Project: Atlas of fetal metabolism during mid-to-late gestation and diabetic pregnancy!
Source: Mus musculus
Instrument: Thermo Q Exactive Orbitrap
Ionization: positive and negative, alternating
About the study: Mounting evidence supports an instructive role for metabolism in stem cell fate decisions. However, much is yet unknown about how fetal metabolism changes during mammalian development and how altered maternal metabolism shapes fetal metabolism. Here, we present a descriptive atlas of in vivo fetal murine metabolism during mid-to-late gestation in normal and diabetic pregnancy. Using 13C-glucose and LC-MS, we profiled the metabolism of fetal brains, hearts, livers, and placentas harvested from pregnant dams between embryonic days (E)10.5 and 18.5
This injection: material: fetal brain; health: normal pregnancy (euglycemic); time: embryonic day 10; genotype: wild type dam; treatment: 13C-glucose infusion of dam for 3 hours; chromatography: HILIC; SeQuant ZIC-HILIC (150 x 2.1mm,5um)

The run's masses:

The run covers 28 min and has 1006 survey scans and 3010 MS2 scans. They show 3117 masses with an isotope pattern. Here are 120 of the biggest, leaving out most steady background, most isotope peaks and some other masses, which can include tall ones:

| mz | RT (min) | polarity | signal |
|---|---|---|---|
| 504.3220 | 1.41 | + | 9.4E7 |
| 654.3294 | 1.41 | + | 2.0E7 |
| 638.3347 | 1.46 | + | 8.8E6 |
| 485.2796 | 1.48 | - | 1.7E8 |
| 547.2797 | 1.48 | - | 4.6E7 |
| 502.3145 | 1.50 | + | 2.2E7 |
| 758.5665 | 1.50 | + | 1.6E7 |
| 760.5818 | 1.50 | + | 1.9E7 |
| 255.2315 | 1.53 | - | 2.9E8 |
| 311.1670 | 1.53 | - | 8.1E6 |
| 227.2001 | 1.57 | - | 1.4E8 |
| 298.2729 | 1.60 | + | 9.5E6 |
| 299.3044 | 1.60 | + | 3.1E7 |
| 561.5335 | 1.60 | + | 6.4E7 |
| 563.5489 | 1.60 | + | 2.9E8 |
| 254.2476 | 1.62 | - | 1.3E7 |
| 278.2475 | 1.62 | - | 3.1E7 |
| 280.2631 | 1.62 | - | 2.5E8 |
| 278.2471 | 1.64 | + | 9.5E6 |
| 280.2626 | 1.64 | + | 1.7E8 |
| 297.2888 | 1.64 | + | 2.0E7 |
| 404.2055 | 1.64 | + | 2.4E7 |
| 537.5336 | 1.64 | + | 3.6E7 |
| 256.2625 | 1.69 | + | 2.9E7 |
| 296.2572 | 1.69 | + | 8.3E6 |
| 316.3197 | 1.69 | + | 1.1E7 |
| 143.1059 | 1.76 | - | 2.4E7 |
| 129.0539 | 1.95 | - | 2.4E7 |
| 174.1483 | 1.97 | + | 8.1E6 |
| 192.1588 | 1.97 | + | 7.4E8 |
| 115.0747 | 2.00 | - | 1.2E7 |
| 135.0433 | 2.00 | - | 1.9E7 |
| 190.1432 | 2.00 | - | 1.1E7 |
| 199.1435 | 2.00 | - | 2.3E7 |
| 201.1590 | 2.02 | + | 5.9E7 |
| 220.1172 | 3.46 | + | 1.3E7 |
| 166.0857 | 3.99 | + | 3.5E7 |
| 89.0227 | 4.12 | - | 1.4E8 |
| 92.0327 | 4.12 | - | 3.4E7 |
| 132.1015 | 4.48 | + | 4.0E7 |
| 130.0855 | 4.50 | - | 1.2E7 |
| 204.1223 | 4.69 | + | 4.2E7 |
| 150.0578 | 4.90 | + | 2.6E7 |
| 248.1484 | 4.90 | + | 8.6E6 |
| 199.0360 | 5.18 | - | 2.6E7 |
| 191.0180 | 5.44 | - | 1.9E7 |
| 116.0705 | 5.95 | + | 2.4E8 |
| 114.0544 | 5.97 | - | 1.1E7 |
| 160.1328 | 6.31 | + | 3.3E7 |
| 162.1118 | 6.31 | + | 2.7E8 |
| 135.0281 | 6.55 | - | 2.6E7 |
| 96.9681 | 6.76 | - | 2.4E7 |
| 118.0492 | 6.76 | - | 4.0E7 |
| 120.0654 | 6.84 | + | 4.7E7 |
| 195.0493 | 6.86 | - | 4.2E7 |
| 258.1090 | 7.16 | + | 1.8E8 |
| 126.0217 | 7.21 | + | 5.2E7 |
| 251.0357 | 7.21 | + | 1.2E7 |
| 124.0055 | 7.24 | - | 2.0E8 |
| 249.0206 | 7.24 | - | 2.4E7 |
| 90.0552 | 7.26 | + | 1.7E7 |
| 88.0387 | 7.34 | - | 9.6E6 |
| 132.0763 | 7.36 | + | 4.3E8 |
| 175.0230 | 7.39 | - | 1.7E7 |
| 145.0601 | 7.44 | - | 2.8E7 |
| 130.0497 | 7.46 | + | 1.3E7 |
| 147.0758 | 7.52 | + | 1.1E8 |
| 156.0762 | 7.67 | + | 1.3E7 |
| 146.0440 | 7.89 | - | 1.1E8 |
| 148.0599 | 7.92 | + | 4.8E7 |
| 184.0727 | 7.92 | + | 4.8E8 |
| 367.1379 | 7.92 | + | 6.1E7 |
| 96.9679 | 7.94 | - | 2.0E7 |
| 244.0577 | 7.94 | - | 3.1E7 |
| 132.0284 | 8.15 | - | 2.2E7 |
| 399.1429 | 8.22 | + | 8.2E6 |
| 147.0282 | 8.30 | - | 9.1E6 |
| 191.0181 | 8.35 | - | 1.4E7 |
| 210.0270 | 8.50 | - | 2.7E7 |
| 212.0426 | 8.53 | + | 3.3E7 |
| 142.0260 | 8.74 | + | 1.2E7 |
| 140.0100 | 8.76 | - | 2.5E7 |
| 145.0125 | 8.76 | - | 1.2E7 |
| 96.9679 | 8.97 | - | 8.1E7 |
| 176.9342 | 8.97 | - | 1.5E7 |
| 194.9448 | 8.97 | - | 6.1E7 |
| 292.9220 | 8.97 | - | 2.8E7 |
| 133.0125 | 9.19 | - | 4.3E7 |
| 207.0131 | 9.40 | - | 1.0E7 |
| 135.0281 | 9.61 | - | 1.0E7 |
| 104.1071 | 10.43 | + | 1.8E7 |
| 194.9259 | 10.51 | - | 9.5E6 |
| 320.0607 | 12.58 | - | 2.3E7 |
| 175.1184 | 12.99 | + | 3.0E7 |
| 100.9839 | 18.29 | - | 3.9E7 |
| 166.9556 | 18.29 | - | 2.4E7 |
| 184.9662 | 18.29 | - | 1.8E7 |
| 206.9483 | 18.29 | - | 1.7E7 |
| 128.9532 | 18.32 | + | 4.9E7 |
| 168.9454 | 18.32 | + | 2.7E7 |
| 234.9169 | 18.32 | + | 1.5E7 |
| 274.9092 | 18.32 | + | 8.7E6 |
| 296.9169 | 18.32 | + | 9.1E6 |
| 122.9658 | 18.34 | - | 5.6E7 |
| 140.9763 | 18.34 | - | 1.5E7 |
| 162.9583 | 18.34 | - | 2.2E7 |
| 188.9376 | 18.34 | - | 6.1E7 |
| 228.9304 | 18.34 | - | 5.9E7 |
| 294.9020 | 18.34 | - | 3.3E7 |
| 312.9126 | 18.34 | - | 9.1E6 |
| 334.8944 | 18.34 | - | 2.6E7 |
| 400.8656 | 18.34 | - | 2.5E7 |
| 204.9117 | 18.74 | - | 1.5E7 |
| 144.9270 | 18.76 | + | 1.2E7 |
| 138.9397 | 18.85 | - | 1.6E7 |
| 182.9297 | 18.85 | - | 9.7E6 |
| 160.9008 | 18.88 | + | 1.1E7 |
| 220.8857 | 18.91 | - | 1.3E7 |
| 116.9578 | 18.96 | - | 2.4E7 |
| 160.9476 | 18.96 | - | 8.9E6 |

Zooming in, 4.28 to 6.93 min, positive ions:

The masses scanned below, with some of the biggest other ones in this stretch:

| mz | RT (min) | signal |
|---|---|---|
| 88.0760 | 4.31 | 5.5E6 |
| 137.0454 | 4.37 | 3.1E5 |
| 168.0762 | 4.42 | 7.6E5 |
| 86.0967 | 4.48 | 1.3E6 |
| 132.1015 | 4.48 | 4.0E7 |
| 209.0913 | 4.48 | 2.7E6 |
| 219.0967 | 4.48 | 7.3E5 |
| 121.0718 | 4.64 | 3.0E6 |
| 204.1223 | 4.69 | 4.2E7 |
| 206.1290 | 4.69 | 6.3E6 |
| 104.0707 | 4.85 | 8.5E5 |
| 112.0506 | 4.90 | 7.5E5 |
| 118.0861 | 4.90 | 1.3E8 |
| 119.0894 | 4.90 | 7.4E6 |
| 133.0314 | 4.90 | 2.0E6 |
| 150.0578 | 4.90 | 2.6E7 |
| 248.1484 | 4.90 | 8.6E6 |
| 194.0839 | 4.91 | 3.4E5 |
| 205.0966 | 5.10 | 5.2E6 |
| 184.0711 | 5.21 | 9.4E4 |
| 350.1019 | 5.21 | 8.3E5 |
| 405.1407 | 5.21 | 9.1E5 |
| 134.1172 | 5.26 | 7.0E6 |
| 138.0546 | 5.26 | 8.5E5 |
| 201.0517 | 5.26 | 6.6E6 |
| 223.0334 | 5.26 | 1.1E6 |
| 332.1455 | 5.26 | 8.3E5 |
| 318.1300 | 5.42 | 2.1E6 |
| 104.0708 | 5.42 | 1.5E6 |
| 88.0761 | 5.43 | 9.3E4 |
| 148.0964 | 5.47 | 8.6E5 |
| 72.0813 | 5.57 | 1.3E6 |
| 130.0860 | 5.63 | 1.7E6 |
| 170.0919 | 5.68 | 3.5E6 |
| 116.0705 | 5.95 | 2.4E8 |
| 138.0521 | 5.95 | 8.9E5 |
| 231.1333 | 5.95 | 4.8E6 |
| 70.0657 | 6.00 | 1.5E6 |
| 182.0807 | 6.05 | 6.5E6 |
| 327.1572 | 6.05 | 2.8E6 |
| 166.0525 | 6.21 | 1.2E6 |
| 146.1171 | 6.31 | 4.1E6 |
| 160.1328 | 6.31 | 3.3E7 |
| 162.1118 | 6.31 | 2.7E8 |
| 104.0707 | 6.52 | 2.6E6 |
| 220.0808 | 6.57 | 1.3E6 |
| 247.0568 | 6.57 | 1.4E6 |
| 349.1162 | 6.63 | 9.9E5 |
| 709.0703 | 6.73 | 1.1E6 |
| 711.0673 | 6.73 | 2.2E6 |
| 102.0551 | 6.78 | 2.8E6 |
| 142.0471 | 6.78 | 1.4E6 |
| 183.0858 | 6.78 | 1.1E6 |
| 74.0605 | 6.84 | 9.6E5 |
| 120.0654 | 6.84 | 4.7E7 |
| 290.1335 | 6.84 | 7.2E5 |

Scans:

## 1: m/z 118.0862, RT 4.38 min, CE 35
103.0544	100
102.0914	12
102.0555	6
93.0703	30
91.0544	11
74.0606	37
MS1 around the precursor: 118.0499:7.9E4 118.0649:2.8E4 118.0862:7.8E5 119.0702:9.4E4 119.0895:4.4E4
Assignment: Ion formula C5H12NO2+; adduct and structure open. Much of the strong signal is not assigned to this ion.

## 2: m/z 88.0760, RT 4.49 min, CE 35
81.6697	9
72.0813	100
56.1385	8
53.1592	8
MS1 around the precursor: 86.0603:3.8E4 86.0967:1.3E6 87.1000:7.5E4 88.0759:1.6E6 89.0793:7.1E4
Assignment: Ion formula C4H10NO+; adduct and structure open. A better scan would help confirm this.

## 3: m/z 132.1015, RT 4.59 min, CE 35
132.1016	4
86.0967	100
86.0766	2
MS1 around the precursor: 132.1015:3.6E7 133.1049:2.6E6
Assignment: C6H14NO2+; most likely C6H13NO2 as [M+H]+. No structure assigned. Class: Carboxylic acids and derivatives.
Chance of each structure for C6H13NO2 [M+H]+:
  Leucine, CC(C)CC(N)C(=O)O: 0.32
  Norleucine, CCCCC(N)C(=O)O: 0.15
  Isoleucine, CCC(C)C(N)C(=O)O: 0.04
  none of these: 0.49
Assigned peaks:
  86.0967 = C5H12N+ (CH2O2 lost)
  132.1016 = C6H14NO2+ precursor

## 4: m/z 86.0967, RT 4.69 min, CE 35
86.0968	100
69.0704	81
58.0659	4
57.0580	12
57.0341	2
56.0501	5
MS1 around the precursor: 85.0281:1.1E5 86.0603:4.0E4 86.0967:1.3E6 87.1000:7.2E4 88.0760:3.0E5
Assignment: Comes out with scan 3, which has this ion among its fragments, so it may be a piece broken off in the ion source. Without that clue: C5H12N+; most likely C5H11N as [M+H]+. No structure assigned.
Assigned peaks:
  56.0501 = C3H6N+ (C2H6 lost)
  58.0659 = C3H8N+ (C2H4 lost)
  69.0704 = C5H9+ (NH3 lost)
  86.0968 = C5H12N+ precursor

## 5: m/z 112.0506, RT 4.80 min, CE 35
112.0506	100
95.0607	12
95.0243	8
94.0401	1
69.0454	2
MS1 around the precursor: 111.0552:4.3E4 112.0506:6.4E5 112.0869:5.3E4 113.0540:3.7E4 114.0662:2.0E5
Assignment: Ion formula C4H6N3O+; adduct and structure open.

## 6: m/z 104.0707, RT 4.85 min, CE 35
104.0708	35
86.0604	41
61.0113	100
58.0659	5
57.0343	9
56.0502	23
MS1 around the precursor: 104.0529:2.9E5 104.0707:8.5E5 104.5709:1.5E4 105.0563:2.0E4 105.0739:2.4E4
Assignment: Ion formula C4H10NO2+; adduct and structure open. Much of the strong signal is not assigned to this ion.

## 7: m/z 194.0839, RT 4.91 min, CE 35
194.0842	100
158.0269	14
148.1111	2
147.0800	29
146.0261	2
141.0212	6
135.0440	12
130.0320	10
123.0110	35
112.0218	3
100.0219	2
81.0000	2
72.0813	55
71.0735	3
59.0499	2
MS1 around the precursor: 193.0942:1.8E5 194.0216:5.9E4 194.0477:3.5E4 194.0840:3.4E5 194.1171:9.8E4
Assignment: Tentatively 3-[2-hydroxypropyl(methyl)amino]propane-1-sulfonic acid, CC(O)CN(C)CCCS(=O)(=O)O (C7H17NO4S, [M+H-H2O]+).
Chance of each structure for C7H17NO4S [M+H-H2O]+:
  3-[2-hydroxypropyl(methyl)amino]propane-1-sulfonic acid, CC(O)CN(C)CCCS(=O)(=O)O: 0.53
  none of these: 0.47
Assigned peaks:
  72.0813 = C4H10N+
  100.0219 = C4H6NS+
  112.0218 = C5H6NS+
  123.0110 = C3H7O3S+ (C4H9N lost)
  130.0320 = C5H8NOS+
  194.0842 = C7H16NO3S+ precursor

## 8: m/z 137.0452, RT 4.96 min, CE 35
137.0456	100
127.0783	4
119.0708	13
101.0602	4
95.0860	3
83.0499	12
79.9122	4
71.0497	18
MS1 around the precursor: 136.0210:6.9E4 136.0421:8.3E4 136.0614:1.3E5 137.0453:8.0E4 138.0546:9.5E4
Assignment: Ion formula C5H5N4O+; adduct and structure open. A better scan would help confirm this.

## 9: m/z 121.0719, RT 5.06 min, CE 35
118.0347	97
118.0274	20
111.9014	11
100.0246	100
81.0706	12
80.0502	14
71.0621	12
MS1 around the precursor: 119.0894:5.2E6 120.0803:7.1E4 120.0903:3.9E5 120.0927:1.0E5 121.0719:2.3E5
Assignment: Formula: undetermined. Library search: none.

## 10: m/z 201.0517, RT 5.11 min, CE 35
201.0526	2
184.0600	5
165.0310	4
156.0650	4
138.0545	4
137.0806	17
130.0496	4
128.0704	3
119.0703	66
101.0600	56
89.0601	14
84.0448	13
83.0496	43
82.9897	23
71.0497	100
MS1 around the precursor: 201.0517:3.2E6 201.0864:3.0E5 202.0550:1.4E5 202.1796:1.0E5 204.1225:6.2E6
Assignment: [M+H]+ of C5H13O6P, probably OCC(CO)(CO)COP(O)O.
Chance of each structure for C5H13O6P [M+H]+:
  OCC(CO)(CO)COP(O)O: 0.72
  none of these: 0.28
Assigned peaks:
  71.0497 = C4H7O+
  82.9897 = H4O3P+
  83.0496 = C5H7O+
  89.0601 = C4H9O2+
  101.0600 = C5H9O2+
  119.0703 = C5H11O3+ (H3O3P lost)
  201.0526 = C5H14O6P+ precursor

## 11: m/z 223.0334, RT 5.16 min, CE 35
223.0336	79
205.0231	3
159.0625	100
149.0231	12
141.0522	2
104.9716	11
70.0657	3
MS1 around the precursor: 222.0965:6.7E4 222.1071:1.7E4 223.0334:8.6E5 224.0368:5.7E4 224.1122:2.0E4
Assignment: Comes out with scan 10, and together they fit one molecule, C5H13O6P, as [M+H]+ there and [M+Na]+ here. That would make the ion C5H13NaO6P+.

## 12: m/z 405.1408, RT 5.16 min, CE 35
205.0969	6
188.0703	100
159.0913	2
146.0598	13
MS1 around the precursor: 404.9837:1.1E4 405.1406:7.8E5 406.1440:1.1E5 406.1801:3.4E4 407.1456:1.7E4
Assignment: Formula candidates: C21H22N2NaO5+ 0.53; C15H25N4O7S+ 0.09. Top candidate: [M+Na]+ of C21H22N2O5. If C21H22N2NaO5+: fragments: 205.0969 C11H13N2O2+, 188.0703 C11H10NO2+, 146.0598 C9H8NO+. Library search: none.

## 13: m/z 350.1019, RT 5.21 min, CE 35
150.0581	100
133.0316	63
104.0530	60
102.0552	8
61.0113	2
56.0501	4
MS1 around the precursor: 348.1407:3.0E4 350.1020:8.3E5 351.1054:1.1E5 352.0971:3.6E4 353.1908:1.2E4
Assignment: Fragments with one fitting formula: 102.0552 C4H8NO2+. Formula candidates: C15H21NNaO5S+ 0.13; C12H20N3O7S+ 0.08. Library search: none.

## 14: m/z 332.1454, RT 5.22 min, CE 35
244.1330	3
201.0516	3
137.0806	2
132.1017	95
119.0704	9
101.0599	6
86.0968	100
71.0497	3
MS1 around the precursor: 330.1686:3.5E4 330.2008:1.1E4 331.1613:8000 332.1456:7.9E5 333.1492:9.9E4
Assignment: Fragments with one fitting formula: 119.0704 C5H11O3+, 86.0968 C5H12N+. Often a marker: 86.0968 (leucine or isoleucine immonium); isomers are possible. Formula candidates: C16H23NNaO5+ 0.21. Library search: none.

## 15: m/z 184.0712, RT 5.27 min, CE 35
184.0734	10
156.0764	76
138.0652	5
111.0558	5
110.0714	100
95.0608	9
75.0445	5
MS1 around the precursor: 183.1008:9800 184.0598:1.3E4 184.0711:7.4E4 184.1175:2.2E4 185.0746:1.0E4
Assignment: [M+H]+ of C7H9N3O3, probably 2-formamido-3-(1H-imidazol-5-yl)propanoic acid, O=CNC(Cc1cnc[nH]1)C(=O)O. Class: Carboxylic acids and derivatives.
Chance of each structure for C7H9N3O3 [M+H]+:
  2-formamido-3-(1H-imidazol-5-yl)propanoic acid, O=CNC(Cc1cnc[nH]1)C(=O)O: 0.72
  none of these: 0.28
Assigned peaks:
  75.0445 = C3H7O2+
  95.0608 = C5H7N2+ (C2H3NO3 lost)
  110.0714 = C5H8N3+ histidine immonium
  111.0558 = C5H7N2O+ (C2H3NO2 lost)
  138.0652 = C6H8N3O+ (CH2O2 lost)
  156.0764 = C6H10N3O2+ (CO lost)
  184.0734 = C7H10N3O3+ precursor

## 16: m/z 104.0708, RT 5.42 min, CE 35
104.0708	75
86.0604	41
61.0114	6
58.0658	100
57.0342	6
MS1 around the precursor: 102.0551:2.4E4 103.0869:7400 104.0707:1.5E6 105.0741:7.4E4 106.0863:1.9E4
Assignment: [M+H]+ of C4H9NO2, probably 3-aminoisobutanoic acid, CC(CN)C(=O)O.
Chance of each structure for C4H9NO2 [M+H]+:
  3-aminoisobutanoic acid, CC(CN)C(=O)O: 0.70
  none of these: 0.30
Assigned peaks:
  57.0342 = C3H5O+ (CH5NO lost)
  58.0658 = C3H8N+ (CH2O2 lost)
  86.0604 = C4H8NO+ (H2O lost)
  104.0708 = C4H10NO2+ precursor

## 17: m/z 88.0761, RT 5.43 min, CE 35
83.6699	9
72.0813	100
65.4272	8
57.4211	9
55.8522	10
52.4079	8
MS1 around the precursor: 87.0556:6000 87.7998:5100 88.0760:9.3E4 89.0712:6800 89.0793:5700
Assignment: Ion formula C4H10NO+; adduct and structure open. A better scan would help confirm this.

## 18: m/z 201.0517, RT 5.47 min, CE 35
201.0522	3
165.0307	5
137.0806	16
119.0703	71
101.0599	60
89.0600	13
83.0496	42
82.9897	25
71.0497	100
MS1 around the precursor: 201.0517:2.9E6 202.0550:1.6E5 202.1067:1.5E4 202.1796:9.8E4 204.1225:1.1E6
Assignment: [M+H]+ of C5H13O6P, probably OCC(CO)(CO)COP(O)O.
Chance of each structure for C5H13O6P [M+H]+:
  OCC(CO)(CO)COP(O)O: 0.72
  none of these: 0.28
Assigned peaks:
  71.0497 = C4H7O+
  82.9897 = H4O3P+
  83.0496 = C5H7O+
  89.0600 = C4H9O2+
  101.0599 = C5H9O2+
  119.0703 = C5H11O3+ (H3O3P lost)
  165.0307 = C5H10O4P+ (2 H2O lost)
  201.0522 = C5H14O6P+ precursor

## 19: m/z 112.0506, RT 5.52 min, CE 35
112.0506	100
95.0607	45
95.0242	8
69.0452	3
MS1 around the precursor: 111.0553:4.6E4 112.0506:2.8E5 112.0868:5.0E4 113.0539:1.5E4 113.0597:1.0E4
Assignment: Ion formula C4H6N3O+; adduct and structure open.

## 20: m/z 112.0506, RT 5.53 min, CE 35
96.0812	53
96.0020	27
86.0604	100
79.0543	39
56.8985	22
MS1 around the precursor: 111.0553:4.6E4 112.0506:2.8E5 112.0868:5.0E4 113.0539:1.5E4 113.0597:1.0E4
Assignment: Ion formula C4H6N3O+; adduct and structure open. A better scan would help confirm this. Much of the strong signal is not assigned to this ion.

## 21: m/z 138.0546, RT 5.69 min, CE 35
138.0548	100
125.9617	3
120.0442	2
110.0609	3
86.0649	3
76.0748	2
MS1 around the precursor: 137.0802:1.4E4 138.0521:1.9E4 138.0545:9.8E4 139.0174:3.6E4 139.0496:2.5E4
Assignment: Ion formula C7H8NO2+; adduct and structure open.

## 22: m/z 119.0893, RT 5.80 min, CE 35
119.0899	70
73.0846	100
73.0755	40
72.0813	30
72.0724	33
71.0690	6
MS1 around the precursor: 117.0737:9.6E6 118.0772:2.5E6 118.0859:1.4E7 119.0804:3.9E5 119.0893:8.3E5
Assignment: Ion formula C5H12NO2+; adduct and structure open. What was isolated is the M+1 isotope of that ion.

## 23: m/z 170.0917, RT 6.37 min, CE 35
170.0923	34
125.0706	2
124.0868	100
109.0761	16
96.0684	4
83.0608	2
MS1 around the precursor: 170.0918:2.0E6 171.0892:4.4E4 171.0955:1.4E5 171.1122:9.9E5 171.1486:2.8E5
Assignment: [M+H]+ of C7H11N3O2, probably 1-Methyl-L-histidine, Cn1cnc(CC(N)C(=O)O)c1. Class: Carboxylic acids and derivatives.
Chance of each structure for C7H11N3O2 [M+H]+:
  1-Methyl-L-histidine, Cn1cnc(CC(N)C(=O)O)c1: 0.79
  3-methylhistidine, Cn1cncc1CC(N)C(=O)O: 0.04
  none of these: 0.17
Assigned peaks:
  109.0761 = C6H9N2+ (CH3NO2 lost)
  124.0868 = C6H10N3+ (CH2O2 lost)
  170.0923 = C7H12N3O2+ precursor

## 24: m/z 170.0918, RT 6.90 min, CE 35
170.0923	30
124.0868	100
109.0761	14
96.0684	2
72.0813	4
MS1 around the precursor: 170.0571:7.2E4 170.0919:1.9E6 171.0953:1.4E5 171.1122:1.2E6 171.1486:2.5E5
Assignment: [M+H]+ of C7H11N3O2, probably 1-Methyl-L-histidine, Cn1cnc(CC(N)C(=O)O)c1. Class: Carboxylic acids and derivatives.
Chance of each structure for C7H11N3O2 [M+H]+:
  1-Methyl-L-histidine, Cn1cnc(CC(N)C(=O)O)c1: 0.79
  3-methylhistidine, Cn1cncc1CC(N)C(=O)O: 0.04
  none of these: 0.17
Assigned peaks:
  72.0813 = C4H10N+ (C3H2N2O2 lost)
  109.0761 = C6H9N2+ (CH3NO2 lost)
  124.0868 = C6H10N3+ (CH2O2 lost)
  170.0923 = C7H12N3O2+ precursor

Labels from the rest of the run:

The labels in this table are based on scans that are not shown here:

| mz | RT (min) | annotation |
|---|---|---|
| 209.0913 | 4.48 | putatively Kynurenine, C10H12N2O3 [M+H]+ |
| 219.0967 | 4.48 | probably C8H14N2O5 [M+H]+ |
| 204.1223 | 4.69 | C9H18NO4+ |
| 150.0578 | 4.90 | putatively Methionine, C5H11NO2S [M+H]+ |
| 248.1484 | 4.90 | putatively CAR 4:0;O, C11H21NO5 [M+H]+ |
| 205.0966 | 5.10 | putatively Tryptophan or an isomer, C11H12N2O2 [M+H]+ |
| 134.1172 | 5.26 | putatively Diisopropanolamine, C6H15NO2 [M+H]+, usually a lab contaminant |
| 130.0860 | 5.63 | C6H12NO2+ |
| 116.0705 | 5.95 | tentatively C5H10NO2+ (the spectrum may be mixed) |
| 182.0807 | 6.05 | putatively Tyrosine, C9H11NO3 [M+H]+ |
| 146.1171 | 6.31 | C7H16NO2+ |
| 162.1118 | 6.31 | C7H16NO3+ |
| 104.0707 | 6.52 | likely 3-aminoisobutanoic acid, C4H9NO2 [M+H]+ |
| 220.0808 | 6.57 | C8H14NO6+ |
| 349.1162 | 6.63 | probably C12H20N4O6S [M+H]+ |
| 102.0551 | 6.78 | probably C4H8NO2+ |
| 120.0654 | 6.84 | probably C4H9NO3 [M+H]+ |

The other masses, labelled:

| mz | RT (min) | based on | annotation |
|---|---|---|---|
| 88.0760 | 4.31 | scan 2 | probably C4H10NO+ |
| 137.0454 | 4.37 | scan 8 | probably C5H5N4O+ |
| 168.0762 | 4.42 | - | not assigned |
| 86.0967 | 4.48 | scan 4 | probably C5H11N [M+H]+ |
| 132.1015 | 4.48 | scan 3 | probably C6H13NO2 [M+H]+ |
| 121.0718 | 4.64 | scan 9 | not assigned |
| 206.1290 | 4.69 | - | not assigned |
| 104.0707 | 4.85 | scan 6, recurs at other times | probably C4H10NO2+ (the spectrum may be mixed) (perhaps background, or a peak's tail) |
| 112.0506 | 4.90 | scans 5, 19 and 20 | probably C4H6N3O+ |
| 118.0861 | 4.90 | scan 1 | probably C5H12NO2+ (the spectrum may be mixed) |
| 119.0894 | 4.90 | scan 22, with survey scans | probably an isotope peak of 118.0861 |
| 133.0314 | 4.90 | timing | probably [M+H-NH3]+ of the molecule that gives 150.0578 (putatively Methionine) |
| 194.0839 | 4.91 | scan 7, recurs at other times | tentatively 3-[2-hydroxypropyl(methyl)amino]propane-1-sulfonic acid, C7H17NO4S [M+H-H2O]+, usually a lab contaminant (perhaps background, or a peak's tail) |
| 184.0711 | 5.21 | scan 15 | likely 2-formamido-3-(1H-imidazol-5-yl)propanoic acid, C7H9N3O3 [M+H]+ |
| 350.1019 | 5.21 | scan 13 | not assigned |
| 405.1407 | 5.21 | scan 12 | not assigned |
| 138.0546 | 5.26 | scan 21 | probably C7H8NO2+ |
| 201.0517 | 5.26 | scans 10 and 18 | likely OCC(CO)(CO)COP(O)O, C5H13O6P [M+H]+, usually a lab contaminant |
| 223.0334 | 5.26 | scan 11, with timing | probably [M+Na]+ of the molecule that gives 201.0517 (likely OCC(CO)(CO)COP(O)O), usually a lab contaminant |
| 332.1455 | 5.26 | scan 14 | not assigned |
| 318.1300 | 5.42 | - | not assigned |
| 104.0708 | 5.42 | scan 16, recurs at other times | likely 3-aminoisobutanoic acid, C4H9NO2 [M+H]+ (perhaps background, or a peak's tail) |
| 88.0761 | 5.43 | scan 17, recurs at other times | probably C4H10NO+ (perhaps background, or a peak's tail) |
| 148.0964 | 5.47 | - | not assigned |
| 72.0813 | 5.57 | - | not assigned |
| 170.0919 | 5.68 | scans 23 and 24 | likely 1-Methyl-L-histidine, C7H11N3O2 [M+H]+ |
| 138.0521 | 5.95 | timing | probably [M+Na]+ of the molecule that gives 116.0705 (tentatively C5H9NO2) |
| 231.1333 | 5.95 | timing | probably [2M+H]+ of the molecule that gives 116.0705 (tentatively C5H9NO2) |
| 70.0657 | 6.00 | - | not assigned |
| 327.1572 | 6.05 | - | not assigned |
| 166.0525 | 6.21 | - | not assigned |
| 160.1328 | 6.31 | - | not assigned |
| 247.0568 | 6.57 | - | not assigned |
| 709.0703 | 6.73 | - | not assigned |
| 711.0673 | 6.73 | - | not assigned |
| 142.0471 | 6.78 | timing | probably [M+Na]+ of the molecule that gives 120.0654 (C4H9NO3) |
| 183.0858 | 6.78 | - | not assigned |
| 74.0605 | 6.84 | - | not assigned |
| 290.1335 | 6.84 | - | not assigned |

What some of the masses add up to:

- At 4.90 min, 2 masses probably come from one molecule, putatively Methionine (C5H11NO2S): 150.0578 [M+H]+ and 133.0314 [M+H-NH3]+.
- At 5.26 min, 2 masses probably come from one molecule, likely OCC(CO)(CO)COP(O)O (C5H13O6P), usually a lab contaminant: 201.0517 [M+H]+ and 223.0334 [M+Na]+.
- At 5.95 min, 3 masses probably come from one molecule, C5H9NO2: 116.0705 [M+H]+, 138.0521 [M+Na]+ and 231.1333 [2M+H]+.
- At 6.84 min, 2 masses probably come from one molecule, C4H9NO3: 120.0654 [M+H]+ and 142.0471 [M+Na]+.